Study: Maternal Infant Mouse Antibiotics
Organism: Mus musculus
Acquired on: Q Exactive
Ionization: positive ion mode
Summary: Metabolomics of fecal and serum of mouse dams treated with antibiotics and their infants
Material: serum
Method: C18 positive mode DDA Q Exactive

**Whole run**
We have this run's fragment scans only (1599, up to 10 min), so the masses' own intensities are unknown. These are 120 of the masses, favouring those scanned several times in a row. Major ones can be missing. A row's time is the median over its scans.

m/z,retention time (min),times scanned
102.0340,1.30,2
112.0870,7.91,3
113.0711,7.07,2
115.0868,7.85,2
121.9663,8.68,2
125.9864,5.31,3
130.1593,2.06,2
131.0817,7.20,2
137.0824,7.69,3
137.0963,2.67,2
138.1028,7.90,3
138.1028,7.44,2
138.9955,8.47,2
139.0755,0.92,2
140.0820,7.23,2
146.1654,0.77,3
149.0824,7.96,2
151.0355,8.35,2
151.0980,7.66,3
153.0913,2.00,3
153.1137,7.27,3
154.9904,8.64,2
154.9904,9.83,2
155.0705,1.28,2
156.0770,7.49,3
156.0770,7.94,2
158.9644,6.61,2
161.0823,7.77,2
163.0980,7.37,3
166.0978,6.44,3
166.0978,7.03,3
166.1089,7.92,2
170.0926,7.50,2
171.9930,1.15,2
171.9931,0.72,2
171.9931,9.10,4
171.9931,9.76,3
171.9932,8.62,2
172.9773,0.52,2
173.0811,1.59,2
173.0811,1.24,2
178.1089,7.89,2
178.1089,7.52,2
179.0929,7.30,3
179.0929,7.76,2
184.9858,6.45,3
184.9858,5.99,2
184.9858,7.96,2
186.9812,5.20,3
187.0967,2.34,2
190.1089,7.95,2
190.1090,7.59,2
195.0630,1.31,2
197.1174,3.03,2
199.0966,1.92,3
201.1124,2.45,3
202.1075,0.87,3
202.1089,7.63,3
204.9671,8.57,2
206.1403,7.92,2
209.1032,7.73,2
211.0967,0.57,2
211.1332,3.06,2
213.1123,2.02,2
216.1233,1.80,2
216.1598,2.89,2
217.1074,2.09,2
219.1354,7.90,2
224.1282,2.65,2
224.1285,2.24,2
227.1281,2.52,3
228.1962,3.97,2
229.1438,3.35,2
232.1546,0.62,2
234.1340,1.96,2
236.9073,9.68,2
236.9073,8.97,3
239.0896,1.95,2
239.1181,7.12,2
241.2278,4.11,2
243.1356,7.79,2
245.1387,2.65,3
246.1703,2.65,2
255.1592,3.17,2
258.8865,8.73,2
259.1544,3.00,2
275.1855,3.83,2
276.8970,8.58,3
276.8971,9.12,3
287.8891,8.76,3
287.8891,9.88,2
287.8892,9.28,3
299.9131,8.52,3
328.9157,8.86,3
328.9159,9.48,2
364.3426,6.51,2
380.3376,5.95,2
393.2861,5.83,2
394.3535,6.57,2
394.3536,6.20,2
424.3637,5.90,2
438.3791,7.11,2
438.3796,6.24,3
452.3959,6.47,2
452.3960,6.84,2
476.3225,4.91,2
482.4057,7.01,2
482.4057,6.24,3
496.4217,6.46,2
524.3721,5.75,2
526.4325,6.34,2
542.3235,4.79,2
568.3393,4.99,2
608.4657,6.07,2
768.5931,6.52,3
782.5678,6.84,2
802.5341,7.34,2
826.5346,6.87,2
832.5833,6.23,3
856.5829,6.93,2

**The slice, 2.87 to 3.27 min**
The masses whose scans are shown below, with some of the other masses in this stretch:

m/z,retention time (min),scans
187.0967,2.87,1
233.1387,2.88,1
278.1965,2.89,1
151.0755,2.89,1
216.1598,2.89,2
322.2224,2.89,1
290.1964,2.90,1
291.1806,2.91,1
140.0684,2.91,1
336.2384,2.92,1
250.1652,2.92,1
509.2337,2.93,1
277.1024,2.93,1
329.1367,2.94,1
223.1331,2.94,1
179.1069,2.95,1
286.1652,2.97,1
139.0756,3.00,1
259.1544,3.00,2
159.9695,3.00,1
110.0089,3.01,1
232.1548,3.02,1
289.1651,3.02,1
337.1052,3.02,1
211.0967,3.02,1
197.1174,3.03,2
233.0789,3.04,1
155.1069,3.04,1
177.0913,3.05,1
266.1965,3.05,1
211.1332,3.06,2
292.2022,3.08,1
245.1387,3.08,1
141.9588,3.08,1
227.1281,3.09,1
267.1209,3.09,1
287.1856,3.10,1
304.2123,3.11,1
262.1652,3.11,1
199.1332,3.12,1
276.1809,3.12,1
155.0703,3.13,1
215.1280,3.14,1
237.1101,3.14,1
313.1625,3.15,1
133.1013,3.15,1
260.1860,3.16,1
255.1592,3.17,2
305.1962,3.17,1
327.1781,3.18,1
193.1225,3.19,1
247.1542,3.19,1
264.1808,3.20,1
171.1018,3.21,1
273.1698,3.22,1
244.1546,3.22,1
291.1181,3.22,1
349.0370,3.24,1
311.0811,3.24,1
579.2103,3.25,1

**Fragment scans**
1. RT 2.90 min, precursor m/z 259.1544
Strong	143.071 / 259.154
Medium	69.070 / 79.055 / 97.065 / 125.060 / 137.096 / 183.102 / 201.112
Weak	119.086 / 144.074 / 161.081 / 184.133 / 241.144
The ion is C13H23O5+.
Assigned peaks:
  259.154 = C13H23O5+ precursor
  241.144 = C13H21O4+ loss of H2O
  201.112 = C10H17O4+ loss of C3H6O
  183.102 = C10H15O3+ loss of C3H8O2
  161.081 = C7H13O4+ loss of C6H10O
  143.071 = C7H11O3+
  137.096 = C9H13O+
  125.060 = C7H9O2+
  119.086 = C9H11+
  97.065 = C6H9O+
  79.055 = C6H7+
  69.070 = C5H9+

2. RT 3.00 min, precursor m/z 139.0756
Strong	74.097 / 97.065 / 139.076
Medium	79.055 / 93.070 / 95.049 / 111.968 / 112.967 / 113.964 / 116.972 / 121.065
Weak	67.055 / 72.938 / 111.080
The ion is C8H11O2+.
Assigned peaks:
  139.076 = C8H11O2+ precursor
  121.065 = C8H9O+ loss of H2O
  111.080 = C7H11O+ loss of CO
  97.065 = C6H9O+ loss of C2H2O
  95.049 = C6H7O+ loss of C2H4O
  93.070 = C7H9+ loss of CH2O2
  79.055 = C6H7+ loss of C2H4O2
  67.055 = C5H7+ loss of C3H4O2

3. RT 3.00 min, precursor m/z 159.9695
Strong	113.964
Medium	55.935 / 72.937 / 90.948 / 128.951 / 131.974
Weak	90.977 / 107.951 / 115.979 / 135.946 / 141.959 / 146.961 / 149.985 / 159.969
Reads as inorganic or metal-containing ion.

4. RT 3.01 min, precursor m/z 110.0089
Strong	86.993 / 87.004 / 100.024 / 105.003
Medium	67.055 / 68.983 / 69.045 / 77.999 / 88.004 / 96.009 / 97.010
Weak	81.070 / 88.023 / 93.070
Likely magnesium adduct ion: MgC3H4NO2+.

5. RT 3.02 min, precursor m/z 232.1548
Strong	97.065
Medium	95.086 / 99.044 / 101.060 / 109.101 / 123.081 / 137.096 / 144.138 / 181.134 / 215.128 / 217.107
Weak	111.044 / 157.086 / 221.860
The ion is C11H22NO4+.
Assigned peaks:
  215.128 = C11H19O4+ loss of NH3
  157.086 = C8H13O3+ loss of C3H9NO
  137.096 = C9H13O+
  123.081 = C8H11O+
  111.044 = C6H7O2+
  109.101 = C8H13+
  101.060 = C5H9O2+
  99.044 = C5H7O2+
  97.065 = C6H9O+
  95.086 = C7H11+

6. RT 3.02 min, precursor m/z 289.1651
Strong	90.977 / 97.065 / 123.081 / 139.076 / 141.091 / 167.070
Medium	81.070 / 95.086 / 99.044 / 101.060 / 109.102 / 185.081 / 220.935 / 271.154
The ion is C14H25O6+. This ion alone may not settle the call.
Assigned peaks:
  271.154 = C14H23O5+ loss of H2O
  185.081 = C9H13O4+
  141.091 = C8H13O2+
  139.076 = C8H11O2+
  123.081 = C8H11O+
  109.102 = C8H13+
  101.060 = C5H9O2+
  99.044 = C5H7O2+
  97.065 = C6H9O+
  95.086 = C7H11+
  81.070 = C6H9+

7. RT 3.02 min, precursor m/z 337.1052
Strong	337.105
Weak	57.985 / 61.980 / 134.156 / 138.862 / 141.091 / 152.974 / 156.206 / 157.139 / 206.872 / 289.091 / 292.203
Best ion formula, uncertain: C18H18NaO5+. This scan alone may not settle the call.

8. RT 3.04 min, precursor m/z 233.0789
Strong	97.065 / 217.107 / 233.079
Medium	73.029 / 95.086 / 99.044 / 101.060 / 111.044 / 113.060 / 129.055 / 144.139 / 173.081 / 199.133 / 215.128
Ion C11H14NaO4+, likely [M+Na]+ of C11H14O4; structure open. Likely class: Benzene and substituted derivatives. This ion alone may not settle the call.
Assigned peaks:
  233.079 = C11H14NaO4+ precursor
  173.081 = C8H13O4+ loss of C3HNa
  129.055 = C6H9O3+
  113.060 = C6H9O2+
  111.044 = C6H7O2+
  101.060 = C5H9O2+
  99.044 = C5H7O2+
  97.065 = C6H9O+
  95.086 = C7H11+
  73.029 = C3H5O2+

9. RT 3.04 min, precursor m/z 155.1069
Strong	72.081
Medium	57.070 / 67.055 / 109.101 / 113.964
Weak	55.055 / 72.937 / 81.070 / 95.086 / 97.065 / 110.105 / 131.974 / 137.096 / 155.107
The ion is C9H15O2+. This scan alone may not settle the call. Much of the strong signal is not assigned to this ion.

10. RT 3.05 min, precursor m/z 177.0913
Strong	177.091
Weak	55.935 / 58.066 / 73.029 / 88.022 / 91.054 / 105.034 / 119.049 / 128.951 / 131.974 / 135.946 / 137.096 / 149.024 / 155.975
The ion is C11H13O2+. This scan alone may not settle the call.

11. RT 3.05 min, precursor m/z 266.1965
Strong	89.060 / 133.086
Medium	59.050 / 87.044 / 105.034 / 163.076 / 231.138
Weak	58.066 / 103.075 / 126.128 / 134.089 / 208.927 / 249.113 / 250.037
Ion C12H28NO5+, likely [M+NH4]+ of C12H24O5; structure open.
Assigned peaks:
  133.086 = C6H13O3+
  105.034 = C7H5O+
  103.075 = C5H11O2+
  89.060 = C4H9O2+
  87.044 = C4H7O2+
  59.050 = C3H7O+
Structure candidates for C12H24O5 [M+NH4]+, most likely first:
  CC1COCCOCCOCCOC(C)CO1 (in silico), p=6%
  3-methyl-1,4,7,10,13-pentaoxacyclohexadecane, CC1COCCCOCCOCCOCCO1, p=5%
  1,4,7,10,14-pentaoxacycloheptadecane, C1COCCCOCCOCCOCCOC1, p=4%
  something else, p=85%

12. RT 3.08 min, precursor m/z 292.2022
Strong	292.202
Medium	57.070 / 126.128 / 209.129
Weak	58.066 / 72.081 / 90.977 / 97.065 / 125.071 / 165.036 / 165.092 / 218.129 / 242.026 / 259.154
Best ion formula, uncertain: C16H26N3O2+. This scan alone may not settle the call.
Assigned peaks:
  292.202 = C16H26N3O2+ precursor
  218.129 = C12H16N3O+ loss of C4H10O
  209.129 = C11H17N2O2+ loss of C5H9N
  165.092 = C10H13O2+
  126.128 = C8H16N+
  125.071 = C6H9N2O+
  97.065 = C6H9O+
  72.081 = C4H10N+
  58.066 = C3H8N+
  57.070 = C4H9+

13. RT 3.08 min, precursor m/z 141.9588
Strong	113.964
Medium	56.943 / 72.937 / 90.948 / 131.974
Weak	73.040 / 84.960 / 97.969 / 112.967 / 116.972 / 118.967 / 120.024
Reads as inorganic or metal-containing ion.

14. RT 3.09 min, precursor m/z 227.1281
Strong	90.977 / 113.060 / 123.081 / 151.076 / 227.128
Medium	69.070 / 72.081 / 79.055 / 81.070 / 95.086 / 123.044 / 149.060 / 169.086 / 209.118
Ion C12H19O4+, likely [M+H]+ of C12H18O4; structure open.
Assigned peaks:
  227.128 = C12H19O4+ precursor
  209.118 = C12H17O3+ loss of H2O
  169.086 = C9H13O3+ loss of C3H6O
  151.076 = C9H11O2+ loss of C3H8O2
  149.060 = C9H9O2+
  123.081 = C8H11O+
  123.044 = C7H7O2+
  113.060 = C6H9O2+
  95.086 = C7H11+
  81.070 = C6H9+
  79.055 = C6H7+
  69.070 = C5H9+
Structure candidates for C12H18O4 [M+H]+, most likely first:
  bis(prop-2-enyl) hexanedioate, C=CCOC(=O)CCCCC(=O)OCC=C, p=10%
  something else, p=90%

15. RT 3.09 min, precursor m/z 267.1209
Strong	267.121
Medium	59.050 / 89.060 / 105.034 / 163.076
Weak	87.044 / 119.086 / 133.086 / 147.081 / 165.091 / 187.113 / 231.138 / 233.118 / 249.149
Best ion formula, uncertain: C12H20NaO5+. This ion alone may not settle the call.
Assigned peaks:
  267.121 = C12H20NaO5+ precursor
  165.091 = C10H13O2+
  163.076 = C10H11O2+
  147.081 = C10H11O+
  133.086 = C6H13O3+
  119.086 = C9H11+
  105.034 = C7H5O+
  89.060 = C4H9O2+
  87.044 = C4H7O2+
  59.050 = C3H7O+

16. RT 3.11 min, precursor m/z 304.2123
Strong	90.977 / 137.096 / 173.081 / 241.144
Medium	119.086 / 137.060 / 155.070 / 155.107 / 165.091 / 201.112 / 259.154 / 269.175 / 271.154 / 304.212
Best ion formula, uncertain: C15H30NO5+. This ion alone may not settle the call.
Assigned peaks:
  304.212 = C15H30NO5+ precursor
  269.175 = C15H25O4+ loss of H2O + NH3
  259.154 = C13H23O5+ loss of C2H7N
  241.144 = C13H21O4+
  201.112 = C10H17O4+
  173.081 = C8H13O4+
  165.091 = C10H13O2+
  155.107 = C9H15O2+
  155.070 = C8H11O3+
  137.096 = C9H13O+
  137.060 = C8H9O2+
  119.086 = C9H11+

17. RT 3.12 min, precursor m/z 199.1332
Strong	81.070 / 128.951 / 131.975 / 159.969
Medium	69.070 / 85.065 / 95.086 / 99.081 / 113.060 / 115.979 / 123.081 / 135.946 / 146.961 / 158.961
Ion C11H19O3+, likely [M+H]+ of C11H18O3; structure open. Much of the strong signal is not assigned to this ion.

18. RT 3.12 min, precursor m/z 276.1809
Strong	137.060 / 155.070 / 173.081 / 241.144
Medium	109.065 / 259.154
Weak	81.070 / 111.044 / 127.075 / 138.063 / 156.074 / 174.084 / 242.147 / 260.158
The ion is C13H26NO5+.
Assigned peaks:
  259.154 = C13H23O5+ loss of NH3
  241.144 = C13H21O4+ loss of H2O + NH3
  173.081 = C8H13O4+
  137.060 = C8H9O2+
  127.075 = C7H11O2+
  111.044 = C6H7O2+
  109.065 = C7H9O+
  81.070 = C6H9+

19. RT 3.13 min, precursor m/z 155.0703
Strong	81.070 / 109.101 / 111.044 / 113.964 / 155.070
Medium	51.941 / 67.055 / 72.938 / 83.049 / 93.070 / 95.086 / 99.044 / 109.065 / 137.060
The ion is C8H11O3+.
Assigned peaks:
  155.070 = C8H11O3+ precursor
  137.060 = C8H9O2+ loss of H2O
  111.044 = C6H7O2+ loss of C2H4O
  109.065 = C7H9O+ loss of CH2O2
  99.044 = C5H7O2+ loss of C3H4O
  93.070 = C7H9+ loss of CH2O3
  83.049 = C5H7O+ loss of C3H4O2
  81.070 = C6H9+ loss of C2H2O3
  67.055 = C5H7+ loss of C3H4O3

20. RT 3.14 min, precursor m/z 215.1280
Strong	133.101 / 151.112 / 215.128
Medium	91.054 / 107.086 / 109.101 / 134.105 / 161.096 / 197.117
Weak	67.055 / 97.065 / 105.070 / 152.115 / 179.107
A weak lead: FA 11:2;O2, C11H18O4, [M+H]+.
Assigned peaks:
  215.128 = C11H19O4+ precursor
  197.117 = C11H17O3+ loss of H2O
  179.107 = C11H15O2+ loss of 2 H2O
  161.096 = C11H13O+ loss of 3 H2O
  151.112 = C10H15O+ loss of CH2O2 + H2O
  133.101 = C10H13+
  109.101 = C8H13+
  107.086 = C8H11+
  105.070 = C8H9+
  97.065 = C6H9O+
  91.054 = C7H7+
  67.055 = C5H7+

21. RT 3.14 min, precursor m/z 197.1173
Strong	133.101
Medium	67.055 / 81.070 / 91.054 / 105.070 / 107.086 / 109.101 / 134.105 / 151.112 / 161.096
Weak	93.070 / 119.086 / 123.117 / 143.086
The ion is C11H17O3+.
Assigned peaks:
  161.096 = C11H13O+ loss of 2 H2O
  151.112 = C10H15O+ loss of CH2O2
  143.086 = C11H11+ loss of 3 H2O
  133.101 = C10H13+ loss of CH2O2 + H2O
  123.117 = C9H15+ loss of C2H2O3
  119.086 = C9H11+ loss of C2H6O3
  109.101 = C8H13+ loss of C3H4O3
  107.086 = C8H11+ loss of C3H6O3
  105.070 = C8H9+ loss of C3H8O3
  93.070 = C7H9+
  91.054 = C7H7+
  81.070 = C6H9+
  67.055 = C5H7+
Structure candidates for C11H16O3 [M+H]+, most likely first:
  Loliolide, CC1(C)CC(O)CC2(C)OC(=O)C=C12, p=27%
  1-oxacyclododec-9-ene-2,12-dione, O=C1CC=CCCCCCCC(=O)O1, p=4%
  something else, p=69%

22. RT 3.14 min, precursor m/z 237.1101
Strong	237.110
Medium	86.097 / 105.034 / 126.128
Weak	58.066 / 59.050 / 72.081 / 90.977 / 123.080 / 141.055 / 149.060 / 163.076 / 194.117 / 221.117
Elutes with scan 20, and the two masses fit one molecule, C11H18O4, as [M+H]+ there and [M+Na]+ here. Without that clue: Small ions: 141.055 C7H9O3+, 123.080 C8H11O+, 86.097 C5H12N+, 72.081 C4H10N+, 58.066 C3H8N+. Commonly read as 86.097 (leucine or isoleucine immonium), though other structures fit. Formula: undetermined. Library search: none.

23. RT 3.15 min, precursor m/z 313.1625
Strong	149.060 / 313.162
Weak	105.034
Ion C14H26NaO6+, likely [M+Na]+ of C14H26O6; structure open. This ion alone may not settle the call.
Assigned peaks:
  313.162 = C14H26NaO6+ precursor
  149.060 = C9H9O2+
  105.034 = C7H5O+

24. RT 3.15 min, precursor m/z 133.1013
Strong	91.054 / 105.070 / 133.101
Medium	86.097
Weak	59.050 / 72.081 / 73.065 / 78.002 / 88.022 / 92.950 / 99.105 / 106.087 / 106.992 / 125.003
Precursor loses C2H4 to 105.070, C3H6 to 91.054. Small ions: 105.070 C8H9+, 91.054 C7H7+. Commonly read as 91.054 (benzyl or tropylium), though other structures fit. Formula: undetermined. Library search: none.

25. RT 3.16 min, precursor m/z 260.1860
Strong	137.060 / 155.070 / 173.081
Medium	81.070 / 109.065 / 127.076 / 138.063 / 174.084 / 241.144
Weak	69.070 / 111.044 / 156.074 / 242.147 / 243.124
Ion C13H26NO4+, likely [M+NH4]+ of C13H22O4; structure open.
Assigned peaks:
  173.081 = C8H13O4+ loss of C5H13N
  137.060 = C8H9O2+
  127.076 = C7H11O2+
  111.044 = C6H7O2+
  109.065 = C7H9O+
  81.070 = C6H9+
  69.070 = C5H9+

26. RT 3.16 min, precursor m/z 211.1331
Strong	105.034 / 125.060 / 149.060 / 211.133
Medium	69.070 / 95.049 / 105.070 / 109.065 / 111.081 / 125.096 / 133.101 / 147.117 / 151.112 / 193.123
The ion is C12H19O3+.
Assigned peaks:
  211.133 = C12H19O3+ precursor
  193.123 = C12H17O2+ loss of H2O
  151.112 = C10H15O+ loss of C2H4O2
  149.060 = C9H9O2+
  147.117 = C11H15+ loss of CH2O2 + H2O
  133.101 = C10H13+ loss of C2H6O3
  125.096 = C8H13O+ loss of C4H6O2
  125.060 = C7H9O2+ loss of C5H10O
  111.081 = C7H11O+
  109.065 = C7H9O+
  105.070 = C8H9+
  105.034 = C7H5O+
  95.049 = C6H7O+
  69.070 = C5H9+

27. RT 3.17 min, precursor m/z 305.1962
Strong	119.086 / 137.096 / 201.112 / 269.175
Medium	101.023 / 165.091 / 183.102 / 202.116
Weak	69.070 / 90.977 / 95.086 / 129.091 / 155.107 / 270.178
Best ion formula, uncertain: C15H29O6+. This ion alone may not settle the call.
Assigned peaks:
  269.175 = C15H25O4+ loss of 2 H2O
  201.112 = C10H17O4+
  165.091 = C10H13O2+
  155.107 = C9H15O2+
  137.096 = C9H13O+
  129.091 = C7H13O2+
  119.086 = C9H11+
  101.023 = C4H5O3+
  95.086 = C7H11+
  69.070 = C5H9+

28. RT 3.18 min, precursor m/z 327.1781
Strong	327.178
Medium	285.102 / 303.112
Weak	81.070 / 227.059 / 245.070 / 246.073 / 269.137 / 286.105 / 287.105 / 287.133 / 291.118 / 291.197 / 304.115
Best ion formula, uncertain: C15H28NaO6+. This ion alone may not settle the call.

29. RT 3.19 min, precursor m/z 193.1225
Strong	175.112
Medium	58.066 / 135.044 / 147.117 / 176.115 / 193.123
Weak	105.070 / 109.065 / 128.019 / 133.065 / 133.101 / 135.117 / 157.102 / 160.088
The ion is C12H17O2+.
Assigned peaks:
  193.123 = C12H17O2+ precursor
  175.112 = C12H15O+ loss of H2O
  157.102 = C12H13+ loss of 2 H2O
  147.117 = C11H15+ loss of CH2O2
  135.117 = C10H15+ loss of C2H2O2
  135.044 = C8H7O2+ loss of C4H10
  133.101 = C10H13+ loss of C2H4O2
  133.065 = C9H9O+ loss of C3H8O
  109.065 = C7H9O+ loss of C5H8O
  105.070 = C8H9+ loss of C4H8O2

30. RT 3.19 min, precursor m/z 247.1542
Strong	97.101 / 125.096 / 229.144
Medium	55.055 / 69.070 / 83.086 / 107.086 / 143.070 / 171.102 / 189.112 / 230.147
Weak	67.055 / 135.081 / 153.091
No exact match. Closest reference: Azelaic acid, O=C(O)CCCCCCCC(=O)O ([M+H]+ 189.1121), shifted by +58.0419 (+C3H6O). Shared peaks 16, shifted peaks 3. That gives C12H22O5 ([M+H]+). The link is tentative.
Assigned peaks:
  229.144 = C12H21O4+ loss of H2O
  171.102 = C9H15O3+ loss of C3H8O2
  153.091 = C9H13O2+
  135.081 = C9H11O+
  125.096 = C8H13O+
  107.086 = C8H11+
  97.101 = C7H13+
  83.086 = C6H11+
  69.070 = C5H9+
  67.055 = C5H7+
  55.055 = C4H7+

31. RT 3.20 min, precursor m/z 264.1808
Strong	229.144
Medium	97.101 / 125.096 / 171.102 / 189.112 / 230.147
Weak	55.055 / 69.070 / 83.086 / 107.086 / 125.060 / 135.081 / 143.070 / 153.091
Elutes with scan 30, and together they fit one molecule, C12H22O5, as [M+H]+ there and [M+NH4]+ here. [M+NH4]+ of C12H22O5; a weak lead is 9-(3-hydroxypropoxy)-9-oxononanoic acid, O=C(O)CCCCCCCC(=O)OCCCO or something close to it.
Assigned peaks:
  229.144 = C12H21O4+ loss of H2O + NH3
  189.112 = C9H17O4+ loss of C3H9NO
  171.102 = C9H15O3+
  143.070 = C7H11O3+
  125.096 = C8H13O+
  107.086 = C8H11+
  97.101 = C7H13+
  83.086 = C6H11+
  55.055 = C4H7+
Structure candidates for C12H22O5 [M+NH4]+, most likely first:
  9-(3-hydroxypropoxy)-9-oxononanoic acid, O=C(O)CCCCCCCC(=O)OCCCO, p=31%
  9-(2-hydroxypropoxy)-9-oxononanoic acid, CC(O)COC(=O)CCCCCCCC(=O)O, p=19%
  something else, p=50%

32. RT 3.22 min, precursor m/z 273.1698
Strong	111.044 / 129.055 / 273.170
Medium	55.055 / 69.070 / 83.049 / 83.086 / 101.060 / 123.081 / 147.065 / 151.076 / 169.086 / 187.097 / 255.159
The ion is C14H25O5+.
Assigned peaks:
  273.170 = C14H25O5+ precursor
  255.159 = C14H23O4+ loss of H2O
  187.097 = C9H15O4+ loss of C5H10O
  169.086 = C9H13O3+
  147.065 = C6H11O4+
  129.055 = C6H9O3+
  123.081 = C8H11O+
  111.044 = C6H7O2+
  101.060 = C5H9O2+
  83.086 = C6H11+
  83.049 = C5H7O+
  69.070 = C5H9+
  55.055 = C4H7+

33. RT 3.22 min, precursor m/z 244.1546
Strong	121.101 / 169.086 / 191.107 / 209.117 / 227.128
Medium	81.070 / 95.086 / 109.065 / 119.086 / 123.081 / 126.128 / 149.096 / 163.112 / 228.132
The ion is C12H22NO4+.
Assigned peaks:
  227.128 = C12H19O4+ loss of NH3
  209.117 = C12H17O3+ loss of H2O + NH3
  191.107 = C12H15O2+ loss of 2 H2O + NH3
  169.086 = C9H13O3+ loss of C3H9NO
  163.112 = C11H15O+
  149.096 = C10H13O+
  123.081 = C8H11O+
  121.101 = C9H13+
  119.086 = C9H11+
  109.065 = C7H9O+
  95.086 = C7H11+
  81.070 = C6H9+

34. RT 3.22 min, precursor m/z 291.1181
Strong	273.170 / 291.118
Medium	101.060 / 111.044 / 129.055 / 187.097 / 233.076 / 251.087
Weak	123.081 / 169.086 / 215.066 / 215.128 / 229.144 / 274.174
Appears at about the same time as scan 31, and together they fit one molecule, C12H22O5, as [M+NH4]+ there and [M+2Na-H]+ here. Going by this scan only: Small ions: 129.055 C6H9O3+, 123.081 C8H11O+, 111.044 C6H7O2+, 101.060 C5H9O2+. Formula: undetermined. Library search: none.

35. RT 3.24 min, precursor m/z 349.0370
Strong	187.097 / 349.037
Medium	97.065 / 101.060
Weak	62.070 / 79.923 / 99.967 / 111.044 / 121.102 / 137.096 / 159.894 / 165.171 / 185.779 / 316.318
The ion is C12H14KN4O4S+. This ion alone may not settle the call.

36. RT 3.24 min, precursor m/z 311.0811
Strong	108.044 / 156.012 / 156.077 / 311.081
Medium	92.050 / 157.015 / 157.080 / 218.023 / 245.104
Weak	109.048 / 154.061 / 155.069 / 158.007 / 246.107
Neutral formula C12H14N4O4S ([M+H]+); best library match Sulfadimethoxine, SMILES COc1cc(NS(=O)(=O)c2ccc(N)cc2)nc(OC)n1. Alternative with the same formula: Sulfadoxine (COc1ncnc(NS(=O)(=O)c2ccc(N)cc2)c1OC).
Assigned peaks:
  311.081 = C12H15N4O4S+ precursor
  245.104 = C12H13N4O2+ loss of H2O2S
  218.023 = C6H8N3O4S+ loss of C6H7N
  156.077 = C6H10N3O2+
  156.012 = C6H6NO2S+
  154.061 = C6H8N3O2+
  108.044 = C6H6NO+
  92.050 = C6H6N+

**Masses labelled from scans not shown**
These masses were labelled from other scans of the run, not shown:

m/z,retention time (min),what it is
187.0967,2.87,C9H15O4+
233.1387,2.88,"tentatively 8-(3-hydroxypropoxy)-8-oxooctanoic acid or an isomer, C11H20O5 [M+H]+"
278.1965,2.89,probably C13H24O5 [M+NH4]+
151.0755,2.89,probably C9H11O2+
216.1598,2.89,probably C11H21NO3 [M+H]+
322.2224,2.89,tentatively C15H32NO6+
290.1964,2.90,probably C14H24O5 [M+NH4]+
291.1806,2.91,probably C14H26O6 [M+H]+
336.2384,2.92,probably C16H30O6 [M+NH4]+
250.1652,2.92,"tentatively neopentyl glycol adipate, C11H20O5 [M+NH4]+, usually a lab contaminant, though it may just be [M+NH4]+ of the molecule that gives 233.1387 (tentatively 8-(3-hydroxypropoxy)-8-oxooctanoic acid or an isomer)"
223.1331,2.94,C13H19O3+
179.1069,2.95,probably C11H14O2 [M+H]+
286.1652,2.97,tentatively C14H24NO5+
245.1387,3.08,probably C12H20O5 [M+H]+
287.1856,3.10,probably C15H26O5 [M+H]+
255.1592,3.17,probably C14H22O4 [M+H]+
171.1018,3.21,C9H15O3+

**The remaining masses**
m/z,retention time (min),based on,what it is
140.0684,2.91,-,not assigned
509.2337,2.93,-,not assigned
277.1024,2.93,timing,probably [M+2Na-H]+ of the molecule that gives 233.1387 (tentatively 8-(3-hydroxypropoxy)-8-oxooctanoic acid or an isomer)
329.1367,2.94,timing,probably [M+K]+ of the molecule that gives 291.1806 (C14H26O6)
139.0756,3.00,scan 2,C8H11O2+
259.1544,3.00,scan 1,C13H23O5+
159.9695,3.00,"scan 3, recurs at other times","probably an inorganic or metal-containing ion (perhaps background, or a peak's tail)"
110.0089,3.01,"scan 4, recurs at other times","probably a magnesium adduct ion (perhaps background, or a peak's tail)"
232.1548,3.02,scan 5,C11H22NO4+
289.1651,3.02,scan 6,probably C14H25O6+
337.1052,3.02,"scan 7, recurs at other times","tentatively C18H18NaO5+ (perhaps background, or a peak's tail)"
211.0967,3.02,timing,probably [M+H]+ of the molecule that gives 233.0789 (C11H14O4)
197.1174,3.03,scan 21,C11H17O3+
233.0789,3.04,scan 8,probably C11H14O4 [M+Na]+
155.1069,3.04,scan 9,probably C9H15O2+ (the spectrum may be mixed)
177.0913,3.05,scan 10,probably C11H13O2+
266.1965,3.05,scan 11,probably C12H24O5 [M+NH4]+
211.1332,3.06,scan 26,C12H19O3+
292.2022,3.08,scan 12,tentatively C16H26N3O2+
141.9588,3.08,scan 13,probably an inorganic or metal-containing ion
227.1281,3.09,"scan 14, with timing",probably [M+H-H2O]+ of the molecule that gives 245.1387 (C12H20O5)
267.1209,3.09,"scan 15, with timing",probably [M+Na]+ of the molecule that gives 245.1387 (C12H20O5)
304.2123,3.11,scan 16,tentatively C15H30NO5+
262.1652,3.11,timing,probably [M+NH4]+ of the molecule that gives 245.1387 (C12H20O5)
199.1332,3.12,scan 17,probably C11H18O3 [M+H]+ (the spectrum may be mixed)
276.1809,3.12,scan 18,C13H26NO5+
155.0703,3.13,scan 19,C8H11O3+
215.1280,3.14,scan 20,"tentatively FA 11:2;O2, C11H18O4 [M+H]+"
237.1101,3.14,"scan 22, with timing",probably [M+Na]+ of the molecule that gives 215.1280 (tentatively FA 11:2;O2)
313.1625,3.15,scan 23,probably C14H26O6 [M+Na]+
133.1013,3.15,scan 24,not assigned
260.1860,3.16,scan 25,probably C13H22O4 [M+NH4]+
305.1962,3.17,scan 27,tentatively C15H29O6+
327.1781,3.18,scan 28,tentatively C15H28NaO6+
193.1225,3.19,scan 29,C12H17O2+
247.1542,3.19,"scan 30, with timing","probably [M+H]+ of the molecule that gives 264.1808 (tentatively 9-(3-hydroxypropoxy)-9-oxononanoic acid or an isomer), usually a lab contaminant"
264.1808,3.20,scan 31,"tentatively 9-(3-hydroxypropoxy)-9-oxononanoic acid or an isomer, C12H22O5 [M+NH4]+, usually a lab contaminant"
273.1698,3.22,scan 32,C14H25O5+
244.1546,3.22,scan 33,C12H22NO4+
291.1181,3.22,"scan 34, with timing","probably [M+2Na-H]+ of the molecule that gives 264.1808 (tentatively 9-(3-hydroxypropoxy)-9-oxononanoic acid or an isomer), usually a lab contaminant"
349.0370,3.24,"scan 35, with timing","probably [M+K]+ of the molecule that gives 311.0811 (putatively Sulfadimethoxine or an isomer), often an added standard"
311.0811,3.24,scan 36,"putatively Sulfadimethoxine or an isomer, C12H14N4O4S [M+H]+, often an added standard"
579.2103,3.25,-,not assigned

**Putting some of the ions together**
- At 2.88 min, 2 masses probably come from one molecule, tentatively 8-(3-hydroxypropoxy)-8-oxooctanoic acid or an isomer (C11H20O5): 233.1387 [M+H]+ and 277.1024 [M+2Na-H]+.
- At 2.91 min, 2 masses probably come from one molecule, C14H26O6: 291.1806 [M+H]+ and 329.1367 [M+K]+.
- At 3.04 min, 2 masses probably come from one molecule, C11H14O4: 233.0789 [M+Na]+ and 211.0967 [M+H]+.
- At 3.08 min, 4 masses probably come from one molecule, C12H20O5: 245.1387 [M+H]+, 267.1209 [M+Na]+, 262.1652 [M+NH4]+ and 227.1281 [M+H-H2O]+.
- At 3.14 min, 2 masses probably come from one molecule, tentatively FA 11:2;O2 (C11H18O4): 215.1280 [M+H]+ and 237.1101 [M+Na]+.
- At 3.20 min, 3 masses probably come from one molecule, tentatively 9-(3-hydroxypropoxy)-9-oxononanoic acid or an isomer (C12H22O5), usually a lab contaminant: 264.1808 [M+NH4]+, 247.1542 [M+H]+ and 291.1181 [M+2Na-H]+.
- At 3.24 min, 2 masses probably come from one molecule, putatively Sulfadimethoxine or an isomer (C12H14N4O4S), often an added standard: 311.0811 [M+H]+ and 349.0370 [M+K]+.